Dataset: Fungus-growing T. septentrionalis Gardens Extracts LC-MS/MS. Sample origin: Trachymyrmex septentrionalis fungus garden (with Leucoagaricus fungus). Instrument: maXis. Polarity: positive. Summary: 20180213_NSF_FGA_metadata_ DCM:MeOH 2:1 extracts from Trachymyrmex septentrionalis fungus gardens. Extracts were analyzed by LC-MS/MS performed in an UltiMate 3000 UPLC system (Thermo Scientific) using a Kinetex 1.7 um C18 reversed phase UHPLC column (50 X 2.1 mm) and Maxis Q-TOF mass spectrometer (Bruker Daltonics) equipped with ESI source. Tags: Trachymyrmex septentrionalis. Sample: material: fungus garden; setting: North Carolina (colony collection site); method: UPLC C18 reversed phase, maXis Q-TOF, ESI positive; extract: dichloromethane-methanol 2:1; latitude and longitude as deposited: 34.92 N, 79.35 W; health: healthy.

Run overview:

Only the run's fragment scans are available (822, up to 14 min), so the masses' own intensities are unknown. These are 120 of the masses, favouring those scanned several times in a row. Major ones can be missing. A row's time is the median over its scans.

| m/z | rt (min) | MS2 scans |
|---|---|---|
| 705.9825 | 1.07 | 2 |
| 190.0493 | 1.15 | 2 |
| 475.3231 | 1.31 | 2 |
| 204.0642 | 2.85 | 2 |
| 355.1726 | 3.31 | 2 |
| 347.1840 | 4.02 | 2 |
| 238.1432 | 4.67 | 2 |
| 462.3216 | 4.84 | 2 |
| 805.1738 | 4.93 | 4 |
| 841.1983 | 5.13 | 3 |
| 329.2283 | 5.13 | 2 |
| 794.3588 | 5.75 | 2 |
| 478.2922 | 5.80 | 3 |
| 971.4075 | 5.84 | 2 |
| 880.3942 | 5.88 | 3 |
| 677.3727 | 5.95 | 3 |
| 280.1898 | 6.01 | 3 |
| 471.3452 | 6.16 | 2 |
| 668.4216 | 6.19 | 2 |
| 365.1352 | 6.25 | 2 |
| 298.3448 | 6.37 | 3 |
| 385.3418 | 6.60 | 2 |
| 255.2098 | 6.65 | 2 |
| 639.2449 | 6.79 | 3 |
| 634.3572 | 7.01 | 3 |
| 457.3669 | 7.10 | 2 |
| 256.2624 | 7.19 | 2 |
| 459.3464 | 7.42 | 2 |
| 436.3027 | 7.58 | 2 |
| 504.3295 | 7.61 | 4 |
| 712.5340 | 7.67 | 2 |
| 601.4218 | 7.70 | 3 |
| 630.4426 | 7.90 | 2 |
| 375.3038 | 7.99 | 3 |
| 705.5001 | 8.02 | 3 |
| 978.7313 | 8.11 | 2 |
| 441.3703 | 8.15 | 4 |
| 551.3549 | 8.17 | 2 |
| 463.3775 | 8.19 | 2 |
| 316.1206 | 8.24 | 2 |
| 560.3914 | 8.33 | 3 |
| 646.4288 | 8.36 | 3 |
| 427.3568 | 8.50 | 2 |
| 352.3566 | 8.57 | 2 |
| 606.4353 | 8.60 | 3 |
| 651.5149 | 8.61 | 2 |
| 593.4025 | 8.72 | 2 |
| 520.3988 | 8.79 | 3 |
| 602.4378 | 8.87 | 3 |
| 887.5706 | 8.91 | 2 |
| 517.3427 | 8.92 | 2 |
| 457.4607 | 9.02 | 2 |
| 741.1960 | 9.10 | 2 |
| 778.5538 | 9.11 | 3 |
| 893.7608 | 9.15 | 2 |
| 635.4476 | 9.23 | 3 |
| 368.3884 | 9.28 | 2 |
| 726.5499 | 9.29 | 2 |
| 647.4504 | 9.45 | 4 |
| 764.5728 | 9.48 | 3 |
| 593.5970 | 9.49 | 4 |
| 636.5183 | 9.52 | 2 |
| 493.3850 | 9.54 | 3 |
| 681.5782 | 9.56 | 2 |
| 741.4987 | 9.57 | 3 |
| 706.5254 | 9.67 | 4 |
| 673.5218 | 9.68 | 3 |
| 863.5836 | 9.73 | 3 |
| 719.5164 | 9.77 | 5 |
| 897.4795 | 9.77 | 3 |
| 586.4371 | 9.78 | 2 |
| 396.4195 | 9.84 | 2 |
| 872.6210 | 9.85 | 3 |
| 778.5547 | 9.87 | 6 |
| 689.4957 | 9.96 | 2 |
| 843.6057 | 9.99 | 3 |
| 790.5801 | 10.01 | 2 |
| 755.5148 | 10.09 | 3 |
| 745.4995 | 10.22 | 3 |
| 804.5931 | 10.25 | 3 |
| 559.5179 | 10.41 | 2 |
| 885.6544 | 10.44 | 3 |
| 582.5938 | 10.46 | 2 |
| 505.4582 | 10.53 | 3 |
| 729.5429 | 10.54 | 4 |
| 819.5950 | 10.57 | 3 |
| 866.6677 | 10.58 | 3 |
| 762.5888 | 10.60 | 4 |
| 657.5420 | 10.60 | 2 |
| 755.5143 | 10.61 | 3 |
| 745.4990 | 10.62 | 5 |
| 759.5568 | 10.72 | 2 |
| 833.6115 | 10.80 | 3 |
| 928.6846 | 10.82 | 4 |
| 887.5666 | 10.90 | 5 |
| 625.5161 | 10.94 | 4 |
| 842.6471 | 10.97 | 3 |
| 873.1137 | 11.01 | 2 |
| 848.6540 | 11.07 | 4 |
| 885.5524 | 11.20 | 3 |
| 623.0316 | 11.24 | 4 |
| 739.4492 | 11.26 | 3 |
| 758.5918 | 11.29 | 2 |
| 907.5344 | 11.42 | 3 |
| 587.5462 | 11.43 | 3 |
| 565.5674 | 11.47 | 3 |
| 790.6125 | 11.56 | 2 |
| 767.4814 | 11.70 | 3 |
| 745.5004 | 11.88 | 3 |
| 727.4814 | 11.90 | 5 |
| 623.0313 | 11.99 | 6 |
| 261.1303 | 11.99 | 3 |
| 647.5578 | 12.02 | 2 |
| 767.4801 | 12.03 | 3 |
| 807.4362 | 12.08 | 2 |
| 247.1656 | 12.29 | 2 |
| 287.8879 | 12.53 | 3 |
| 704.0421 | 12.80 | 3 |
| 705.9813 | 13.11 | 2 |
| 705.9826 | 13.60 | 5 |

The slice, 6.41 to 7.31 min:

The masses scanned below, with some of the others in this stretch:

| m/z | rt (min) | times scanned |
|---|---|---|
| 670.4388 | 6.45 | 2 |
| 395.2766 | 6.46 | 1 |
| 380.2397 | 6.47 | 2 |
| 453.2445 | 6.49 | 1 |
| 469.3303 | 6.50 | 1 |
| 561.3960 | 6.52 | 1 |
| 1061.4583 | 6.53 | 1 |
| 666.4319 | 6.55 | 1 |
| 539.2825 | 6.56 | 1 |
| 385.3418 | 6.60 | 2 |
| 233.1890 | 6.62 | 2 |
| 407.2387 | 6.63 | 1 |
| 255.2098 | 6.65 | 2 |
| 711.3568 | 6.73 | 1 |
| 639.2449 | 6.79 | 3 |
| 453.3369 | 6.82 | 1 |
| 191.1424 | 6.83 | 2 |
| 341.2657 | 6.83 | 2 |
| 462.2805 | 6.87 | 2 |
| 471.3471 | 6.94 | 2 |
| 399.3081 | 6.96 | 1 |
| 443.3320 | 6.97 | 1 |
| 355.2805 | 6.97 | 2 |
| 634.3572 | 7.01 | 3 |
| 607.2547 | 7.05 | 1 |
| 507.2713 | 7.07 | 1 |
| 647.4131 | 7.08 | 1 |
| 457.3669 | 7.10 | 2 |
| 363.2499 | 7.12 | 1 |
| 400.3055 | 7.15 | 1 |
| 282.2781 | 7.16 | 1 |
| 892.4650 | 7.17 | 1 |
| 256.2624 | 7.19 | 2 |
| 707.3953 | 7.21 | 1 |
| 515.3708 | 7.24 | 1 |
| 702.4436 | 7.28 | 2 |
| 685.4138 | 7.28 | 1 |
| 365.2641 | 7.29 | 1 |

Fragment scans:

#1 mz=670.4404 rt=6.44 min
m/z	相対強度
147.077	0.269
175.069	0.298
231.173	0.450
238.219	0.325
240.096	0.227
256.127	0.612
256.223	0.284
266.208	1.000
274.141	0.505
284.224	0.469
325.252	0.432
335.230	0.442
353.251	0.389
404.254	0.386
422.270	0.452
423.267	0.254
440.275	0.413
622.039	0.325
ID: Best ion formula, uncertain: C33H60N5O9+. (p = 0.58).
Chance of each structure for C33H59N5O9 [M+H]+: Stephensiolide I, CCCCCCCCCCCC(=O)NC1C(=O)NC(CO)C(=O)NC(CO)C(=O)NC(C(C)C)C(=O)NC(C(C)CC)C(=O)OC1C, p=0.38 | other, p=0.62
Assigned peaks: 147.077: C5H11N2O3+ | 231.173: C16H23O+ | 266.208: C11H28N3O4+ | 274.141: C11H20N3O5+ | 325.252: C23H33O+ | 335.230: C14H31N4O5+ | 353.251: C24H33O2+ | 422.270: C24H38O6+•

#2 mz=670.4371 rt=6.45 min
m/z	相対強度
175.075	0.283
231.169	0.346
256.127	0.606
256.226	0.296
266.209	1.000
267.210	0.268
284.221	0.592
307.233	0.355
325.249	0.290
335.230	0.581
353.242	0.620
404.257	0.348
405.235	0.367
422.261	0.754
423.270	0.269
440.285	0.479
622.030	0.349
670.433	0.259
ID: Ion C33H60N5O9+, likely [M+H]+ of C33H59N5O9; structure open. (p = 0.75).
Chance of each structure for C33H59N5O9 [M+H]+: Stephensiolide I, CCCCCCCCCCCC(=O)NC1C(=O)NC(CO)C(=O)NC(CO)C(=O)NC(C(C)C)C(=O)NC(C(C)CC)C(=O)OC1C, p=0.38 | other, p=0.62
Assigned peaks: 175.075: C11H11O2+ | 256.226: C15H30NO2+ | 266.209: C11H28N3O4+ | 307.233: C13H31N4O4+ | 325.249: C18H33N2O3+ | 335.230: C14H31N4O5+ | 404.257: C22H34N3O4+ | 405.235: C17H33N4O7+ | 422.261: C17H36N5O7+ | 423.270: C19H39N2O8+ | 670.433: C33H60N5O9+ (precursor)

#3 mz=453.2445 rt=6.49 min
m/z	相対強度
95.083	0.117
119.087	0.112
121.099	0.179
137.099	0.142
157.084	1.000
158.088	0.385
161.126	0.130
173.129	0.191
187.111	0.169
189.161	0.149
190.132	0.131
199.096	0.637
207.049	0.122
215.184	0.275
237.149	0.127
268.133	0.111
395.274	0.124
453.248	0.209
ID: Low-mass fragments fit 119.087 C9H11+.

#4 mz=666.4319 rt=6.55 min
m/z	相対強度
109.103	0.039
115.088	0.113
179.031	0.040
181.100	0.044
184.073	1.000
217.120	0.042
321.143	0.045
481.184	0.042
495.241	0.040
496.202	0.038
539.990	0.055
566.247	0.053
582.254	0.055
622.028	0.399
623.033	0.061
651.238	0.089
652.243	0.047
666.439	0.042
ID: Best ion formula, uncertain: C33H65NO10P+. (p = 0.59). Likely class: Glycerophospholipids.
Assigned peaks: 184.073: C5H15NO4P+ | 666.439: C33H65NO10P+ (precursor)

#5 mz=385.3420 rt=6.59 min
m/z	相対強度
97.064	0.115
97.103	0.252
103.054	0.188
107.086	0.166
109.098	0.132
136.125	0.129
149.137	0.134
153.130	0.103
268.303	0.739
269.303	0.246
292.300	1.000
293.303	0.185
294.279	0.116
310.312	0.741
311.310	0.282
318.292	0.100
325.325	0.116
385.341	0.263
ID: Best ion formula, uncertain: C22H45N2O3+. (p = 0.79).
Assigned peaks: 97.064: C6H9O+ | 103.054: C8H7+ | 107.086: C8H11+ | 292.300: C20H38N+ (C2H7NO3 lost) | 294.279: C19H36NO+ (C3H9NO2 lost) | 310.312: C20H40NO+ (C2H5NO2 lost) | 385.341: C22H45N2O3+ (precursor)

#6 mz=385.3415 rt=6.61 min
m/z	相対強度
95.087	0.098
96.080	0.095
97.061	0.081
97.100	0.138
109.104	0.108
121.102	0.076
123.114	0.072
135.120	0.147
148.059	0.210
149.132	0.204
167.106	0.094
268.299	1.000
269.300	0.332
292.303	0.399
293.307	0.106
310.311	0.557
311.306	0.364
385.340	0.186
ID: Best ion formula, uncertain: C22H45N2O3+. This scan alone may not settle the call. (p = 0.78).
Assigned peaks: 95.087: C7H11+ | 96.080: C6H10N+ | 97.100: C7H13+ | 121.102: C9H13+ | 149.132: C11H17+ | 167.106: C10H15O2+ | 268.299: C18H38N+ (C4H7NO3 lost) | 310.311: C20H40NO+ (C2H5NO2 lost) | 311.306: C19H39N2O+ (C3H6O2 lost) | 385.340: C22H45N2O3+ (precursor)

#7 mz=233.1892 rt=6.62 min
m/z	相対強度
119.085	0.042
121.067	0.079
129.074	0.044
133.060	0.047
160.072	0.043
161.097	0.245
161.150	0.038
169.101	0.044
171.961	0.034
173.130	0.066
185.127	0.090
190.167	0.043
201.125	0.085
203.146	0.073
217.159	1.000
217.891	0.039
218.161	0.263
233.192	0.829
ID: Ion C16H25O+, likely [M+H]+ of C16H24O; structure open. This scan alone may not settle the call. (p = 0.80).
Assigned peaks: 119.085: C9H11+ (C7H14O lost) | 161.097: C11H13O+ (C5H12 lost) | 217.159: C15H21O+ (CH4 lost) | 233.192: C16H25O+ (precursor)

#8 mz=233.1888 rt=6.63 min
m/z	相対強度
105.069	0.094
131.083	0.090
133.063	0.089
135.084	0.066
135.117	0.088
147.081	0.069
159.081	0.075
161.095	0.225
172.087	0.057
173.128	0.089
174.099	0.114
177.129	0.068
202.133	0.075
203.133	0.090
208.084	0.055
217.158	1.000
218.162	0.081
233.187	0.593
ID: Low-mass fragments fit 135.117 C10H15+.

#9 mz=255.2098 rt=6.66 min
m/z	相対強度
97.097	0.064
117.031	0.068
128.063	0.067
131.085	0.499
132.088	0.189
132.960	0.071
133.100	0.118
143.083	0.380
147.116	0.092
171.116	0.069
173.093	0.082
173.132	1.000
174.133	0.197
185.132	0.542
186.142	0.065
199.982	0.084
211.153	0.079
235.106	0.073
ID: Best ion formula, uncertain: C19H27+. The call may need more than this one scan. (p = 0.61).
Assigned peaks: 131.085: C10H11+ (C9H16 lost) | 147.116: C11H15+ (C8H12 lost) | 171.116: C13H15+ (C6H12 lost) | 173.132: C13H17+ (C6H10 lost) | 185.132: C14H17+ (C5H10 lost)

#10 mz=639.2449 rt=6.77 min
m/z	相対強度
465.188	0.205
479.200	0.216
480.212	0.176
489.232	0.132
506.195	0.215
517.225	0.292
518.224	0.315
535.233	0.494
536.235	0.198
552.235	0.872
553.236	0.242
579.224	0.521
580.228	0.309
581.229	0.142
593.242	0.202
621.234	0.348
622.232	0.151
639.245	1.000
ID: Ion C35H35N4O8+, likely [M+H]+ of C35H34N4O8; structure open. (p = 0.93). Likely class: Tetrapyrroles and derivatives.
Assigned peaks: 480.212: C26H30N3O6+ (C9H5NO2 lost) | 518.224: C33H30N2O4+• | 579.224: C33H31N4O6+ (C2H4O2 lost) | 580.228: C33H32N4O6+• | 593.242: C34H33N4O6+ (CH2O2 lost) | 621.234: C35H33N4O7+ (H2O lost) | 639.245: C35H35N4O8+ (precursor)

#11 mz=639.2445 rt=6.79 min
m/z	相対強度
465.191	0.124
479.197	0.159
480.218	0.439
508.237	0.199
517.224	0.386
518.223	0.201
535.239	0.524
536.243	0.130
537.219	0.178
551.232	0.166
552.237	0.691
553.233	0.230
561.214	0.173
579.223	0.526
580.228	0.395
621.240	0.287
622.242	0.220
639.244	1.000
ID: Ion C35H35N4O8+, likely [M+H]+ of C35H34N4O8; structure open. (p = 0.93). Likely class: Tetrapyrroles and derivatives.
Assigned peaks: 479.197: C30H27N2O4+ (C5H8N2O4 lost) | 480.218: C31H30NO4+ (C4H5N3O4 lost) | 518.223: C33H30N2O4+• | 535.239: C34H33NO5+• | 537.219: C33H31NO6+• | 551.232: C32H31N4O5+ (C3H4O3 lost) | 561.214: C33H29N4O5+ (C2H6O3 lost) | 579.223: C33H31N4O6+ (C2H4O2 lost) | 580.228: C33H32N4O6+• | 621.240: C35H33N4O7+ (H2O lost) | 622.242: C35H34N4O7+• | 639.244: C35H35N4O8+ (precursor)

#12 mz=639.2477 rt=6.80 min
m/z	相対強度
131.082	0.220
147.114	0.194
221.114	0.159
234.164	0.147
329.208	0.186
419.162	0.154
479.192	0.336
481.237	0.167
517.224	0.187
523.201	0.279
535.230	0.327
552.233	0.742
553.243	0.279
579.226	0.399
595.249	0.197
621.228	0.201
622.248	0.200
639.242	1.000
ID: Ion C35H35N4O8+, likely [M+H]+ of C35H34N4O8; structure open. This scan alone may not settle the call. (p = 0.88).
Assigned peaks: 131.082: C5H11N2O2+ | 147.114: C6H15N2O2+ | 221.114: C8H17N2O5+ | 479.192: C25H27N4O6+ (C10H8O2 lost) | 523.201: C30H27N4O5+ (C5H8O3 lost) | 553.243: C32H33N4O5+ (C3H2O3 lost) | 579.226: C33H31N4O6+ (C2H4O2 lost) | 639.242: C35H35N4O8+ (precursor)

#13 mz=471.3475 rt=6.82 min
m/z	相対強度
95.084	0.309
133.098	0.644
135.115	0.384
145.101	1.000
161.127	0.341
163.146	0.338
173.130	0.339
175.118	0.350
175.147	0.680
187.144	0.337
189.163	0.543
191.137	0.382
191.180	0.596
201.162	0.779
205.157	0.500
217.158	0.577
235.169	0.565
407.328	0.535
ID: Composition C30H47O4+; not identified further. Some main peaks are unassigned, so the spectrum may be mixed.

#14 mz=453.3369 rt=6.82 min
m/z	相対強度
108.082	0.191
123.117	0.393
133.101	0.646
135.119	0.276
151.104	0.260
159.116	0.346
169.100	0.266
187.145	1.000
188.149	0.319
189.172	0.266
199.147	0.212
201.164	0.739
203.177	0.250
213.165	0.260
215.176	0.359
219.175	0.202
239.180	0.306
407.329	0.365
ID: Composition C30H45O3+; not identified further. Some main peaks are unassigned, so the spectrum may be mixed.

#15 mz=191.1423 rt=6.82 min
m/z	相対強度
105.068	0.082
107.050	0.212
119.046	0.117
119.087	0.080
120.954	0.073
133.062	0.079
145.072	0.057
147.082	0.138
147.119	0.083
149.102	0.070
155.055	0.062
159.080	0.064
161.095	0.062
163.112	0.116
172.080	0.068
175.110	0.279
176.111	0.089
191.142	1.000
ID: Ion C13H19O+, likely [M+H]+ of C13H18O; structure open.

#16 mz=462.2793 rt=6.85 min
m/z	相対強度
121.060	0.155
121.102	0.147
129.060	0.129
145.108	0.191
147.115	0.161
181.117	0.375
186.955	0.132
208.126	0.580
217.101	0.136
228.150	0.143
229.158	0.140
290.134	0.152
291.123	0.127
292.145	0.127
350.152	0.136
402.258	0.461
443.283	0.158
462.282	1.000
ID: Mass differences fit C2H4O2 to 402.258. Low-mass fragments fit 121.102 C9H13+.

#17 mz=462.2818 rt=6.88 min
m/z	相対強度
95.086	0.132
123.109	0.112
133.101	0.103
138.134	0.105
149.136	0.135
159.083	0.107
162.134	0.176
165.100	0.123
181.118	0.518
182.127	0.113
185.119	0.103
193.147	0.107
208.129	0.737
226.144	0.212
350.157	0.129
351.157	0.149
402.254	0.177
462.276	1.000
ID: Low-mass fragments fit 133.101 C10H13+, 95.086 C7H11+.

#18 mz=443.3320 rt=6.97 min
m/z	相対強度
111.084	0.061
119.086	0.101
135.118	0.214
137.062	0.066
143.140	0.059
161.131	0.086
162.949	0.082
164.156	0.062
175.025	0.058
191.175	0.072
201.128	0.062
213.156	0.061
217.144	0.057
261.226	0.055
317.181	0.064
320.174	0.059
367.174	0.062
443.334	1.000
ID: Low-mass fragments fit 135.118 C10H15+, 119.086 C9H11+.

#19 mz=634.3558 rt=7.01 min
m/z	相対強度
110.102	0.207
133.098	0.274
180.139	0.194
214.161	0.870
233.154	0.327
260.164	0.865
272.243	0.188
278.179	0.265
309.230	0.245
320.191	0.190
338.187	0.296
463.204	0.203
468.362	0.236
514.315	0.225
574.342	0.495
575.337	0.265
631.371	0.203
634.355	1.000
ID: Best ion formula, uncertain: C30H48N7O8+. The call may need more than this one scan. (p = 0.66).
Assigned peaks: 133.098: C5H13N2O2+ | 180.139: C11H18NO+ | 214.161: C15H20N+ | 233.154: C15H21O2+ | 272.243: C13H30N5O+ | 278.179: C19H22N2+• | 309.230: C16H29N4O2+ | 320.191: C12H26N5O5+ | 338.187: C20H24N3O2+ | 463.204: C21H29N5O7+• | 634.355: C30H48N7O8+ (precursor)

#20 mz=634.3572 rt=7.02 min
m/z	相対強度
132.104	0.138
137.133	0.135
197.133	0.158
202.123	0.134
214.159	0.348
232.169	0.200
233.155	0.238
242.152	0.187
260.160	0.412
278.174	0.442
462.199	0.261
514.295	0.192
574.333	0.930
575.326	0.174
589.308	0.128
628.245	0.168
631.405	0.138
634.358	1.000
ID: Best ion formula, uncertain: C34H52NO10+. (p = 0.60).
Assigned peaks: 137.133: C10H17+ | 197.133: C15H17+ | 202.123: C13H16NO+ | 214.159: C15H20N+ | 232.169: C15H22NO+ | 233.155: C15H21O2+ | 278.174: C16H24NO3+ | 514.295: C33H40NO4+ | 574.333: C32H48NO8+ (C2H4O2 lost) | 575.326: C32H47O9+ (C2H5NO lost) | 634.358: C34H52NO10+ (precursor)

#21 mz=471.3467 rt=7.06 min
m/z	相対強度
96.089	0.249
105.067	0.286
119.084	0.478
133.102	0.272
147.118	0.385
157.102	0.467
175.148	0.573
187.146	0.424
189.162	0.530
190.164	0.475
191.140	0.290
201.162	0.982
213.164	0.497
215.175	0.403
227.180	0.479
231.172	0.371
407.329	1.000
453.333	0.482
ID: Composition C30H47O4+; not identified further.

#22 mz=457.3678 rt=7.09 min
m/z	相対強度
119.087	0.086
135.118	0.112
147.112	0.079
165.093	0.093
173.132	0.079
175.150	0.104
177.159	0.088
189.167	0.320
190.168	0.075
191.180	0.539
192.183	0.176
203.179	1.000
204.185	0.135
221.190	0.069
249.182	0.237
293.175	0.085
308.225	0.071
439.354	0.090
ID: Ion C30H49O3+, likely [M+H]+ of C30H48O3; structure open. (p = 0.85). Likely class: Prenol lipids. This scan alone may not settle the call.
Assigned peaks: 119.087: C9H11+ | 135.118: C10H15+ | 173.132: C13H17+ | 191.180: C14H23+ | 203.179: C15H23+ | 221.190: C15H25O+

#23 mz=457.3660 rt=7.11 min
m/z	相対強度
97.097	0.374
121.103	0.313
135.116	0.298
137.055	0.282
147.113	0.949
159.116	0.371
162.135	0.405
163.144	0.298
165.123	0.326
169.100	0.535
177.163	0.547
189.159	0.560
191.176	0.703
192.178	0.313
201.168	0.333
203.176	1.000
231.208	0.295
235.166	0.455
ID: Best ion formula, uncertain: C30H49O3+. This scan alone may not settle the call.

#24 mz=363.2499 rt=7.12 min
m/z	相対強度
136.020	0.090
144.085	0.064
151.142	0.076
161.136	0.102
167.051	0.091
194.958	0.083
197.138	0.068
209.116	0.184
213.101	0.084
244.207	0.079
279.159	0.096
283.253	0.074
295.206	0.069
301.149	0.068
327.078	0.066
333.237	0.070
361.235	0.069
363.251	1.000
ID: Best ion formula, uncertain: C20H36NaO4+.

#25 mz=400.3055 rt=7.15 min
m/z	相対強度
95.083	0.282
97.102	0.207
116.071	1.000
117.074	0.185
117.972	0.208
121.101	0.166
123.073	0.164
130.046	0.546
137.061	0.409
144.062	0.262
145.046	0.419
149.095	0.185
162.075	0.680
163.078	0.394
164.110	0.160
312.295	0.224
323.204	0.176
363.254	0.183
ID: Best ion formula, uncertain: C22H42NO5+. Some main peaks are unassigned, so the spectrum may be mixed.

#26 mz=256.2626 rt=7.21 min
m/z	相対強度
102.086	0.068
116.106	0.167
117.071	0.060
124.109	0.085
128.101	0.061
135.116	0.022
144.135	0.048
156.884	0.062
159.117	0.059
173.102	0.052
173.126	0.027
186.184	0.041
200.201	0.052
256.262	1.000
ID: Mass differences fit C4H8 to 200.201.

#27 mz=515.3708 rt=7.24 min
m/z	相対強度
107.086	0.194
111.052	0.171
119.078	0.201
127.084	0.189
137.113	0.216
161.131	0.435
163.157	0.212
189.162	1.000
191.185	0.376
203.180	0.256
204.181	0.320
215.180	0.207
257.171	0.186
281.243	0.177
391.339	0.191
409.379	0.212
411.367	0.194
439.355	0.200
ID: Best ion formula, uncertain: C30H52NaO5+. (p = 0.60).
Assigned peaks: 107.086: C8H11+ | 203.180: C15H23+ | 215.180: C16H23+ | 257.171: C12H26NaO4+ | 281.243: C16H34NaO2+ | 391.339: C29H43+

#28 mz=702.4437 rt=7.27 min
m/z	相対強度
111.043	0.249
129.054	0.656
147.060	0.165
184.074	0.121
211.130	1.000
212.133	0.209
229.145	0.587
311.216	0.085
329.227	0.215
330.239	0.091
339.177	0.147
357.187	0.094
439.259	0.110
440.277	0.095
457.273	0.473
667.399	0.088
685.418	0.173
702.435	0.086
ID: Mass differences fit NH3 to 685.418.

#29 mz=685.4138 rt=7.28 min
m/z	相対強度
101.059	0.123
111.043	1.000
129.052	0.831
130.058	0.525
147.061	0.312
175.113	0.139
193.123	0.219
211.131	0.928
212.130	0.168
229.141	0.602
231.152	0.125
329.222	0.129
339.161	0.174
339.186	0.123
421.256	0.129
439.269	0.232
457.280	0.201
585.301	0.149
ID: No confident match or formula.

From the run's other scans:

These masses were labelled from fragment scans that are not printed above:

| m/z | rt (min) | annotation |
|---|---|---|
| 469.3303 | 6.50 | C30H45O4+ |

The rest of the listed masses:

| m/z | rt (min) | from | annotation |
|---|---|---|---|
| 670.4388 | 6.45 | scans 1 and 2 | probably C33H59N5O9 [M+H]+ |
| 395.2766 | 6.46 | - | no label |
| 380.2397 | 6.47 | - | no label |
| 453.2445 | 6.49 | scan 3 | no label |
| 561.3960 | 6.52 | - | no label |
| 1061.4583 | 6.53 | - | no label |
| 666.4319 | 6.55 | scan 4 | tentatively C33H65NO10P+ |
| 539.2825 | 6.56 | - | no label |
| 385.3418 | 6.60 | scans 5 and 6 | tentatively C22H45N2O3+ |
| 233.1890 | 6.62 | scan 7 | probably C16H24O [M+H]+ |
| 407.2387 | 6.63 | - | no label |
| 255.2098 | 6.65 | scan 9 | tentatively C19H27+ |
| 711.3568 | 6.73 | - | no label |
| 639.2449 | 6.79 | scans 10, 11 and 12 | probably C35H34N4O8 [M+H]+ |
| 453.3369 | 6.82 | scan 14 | probably C30H45O3+ (the spectrum may be mixed) |
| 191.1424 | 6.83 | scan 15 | probably C13H18O [M+H]+ |
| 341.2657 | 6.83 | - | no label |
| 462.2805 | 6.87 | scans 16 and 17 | no label |
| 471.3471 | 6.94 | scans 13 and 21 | probably C30H47O4+ (the spectrum may be mixed) |
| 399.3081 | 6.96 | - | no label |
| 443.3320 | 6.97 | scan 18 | no label |
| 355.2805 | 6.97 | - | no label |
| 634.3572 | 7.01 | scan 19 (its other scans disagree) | tentatively C30H48N7O8+ |
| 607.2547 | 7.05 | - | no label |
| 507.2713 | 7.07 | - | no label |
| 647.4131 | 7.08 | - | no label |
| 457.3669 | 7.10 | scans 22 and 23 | probably C30H48O3 [M+H]+ |
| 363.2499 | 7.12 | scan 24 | tentatively C20H36NaO4+ |
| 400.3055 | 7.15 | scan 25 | tentatively C22H42NO5+ (the spectrum may be mixed) |
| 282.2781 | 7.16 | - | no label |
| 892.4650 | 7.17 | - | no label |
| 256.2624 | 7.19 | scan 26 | no label |
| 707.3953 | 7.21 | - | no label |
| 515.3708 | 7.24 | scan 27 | tentatively C30H52NaO5+ |
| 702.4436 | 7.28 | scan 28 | no label |
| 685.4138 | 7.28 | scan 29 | no label |
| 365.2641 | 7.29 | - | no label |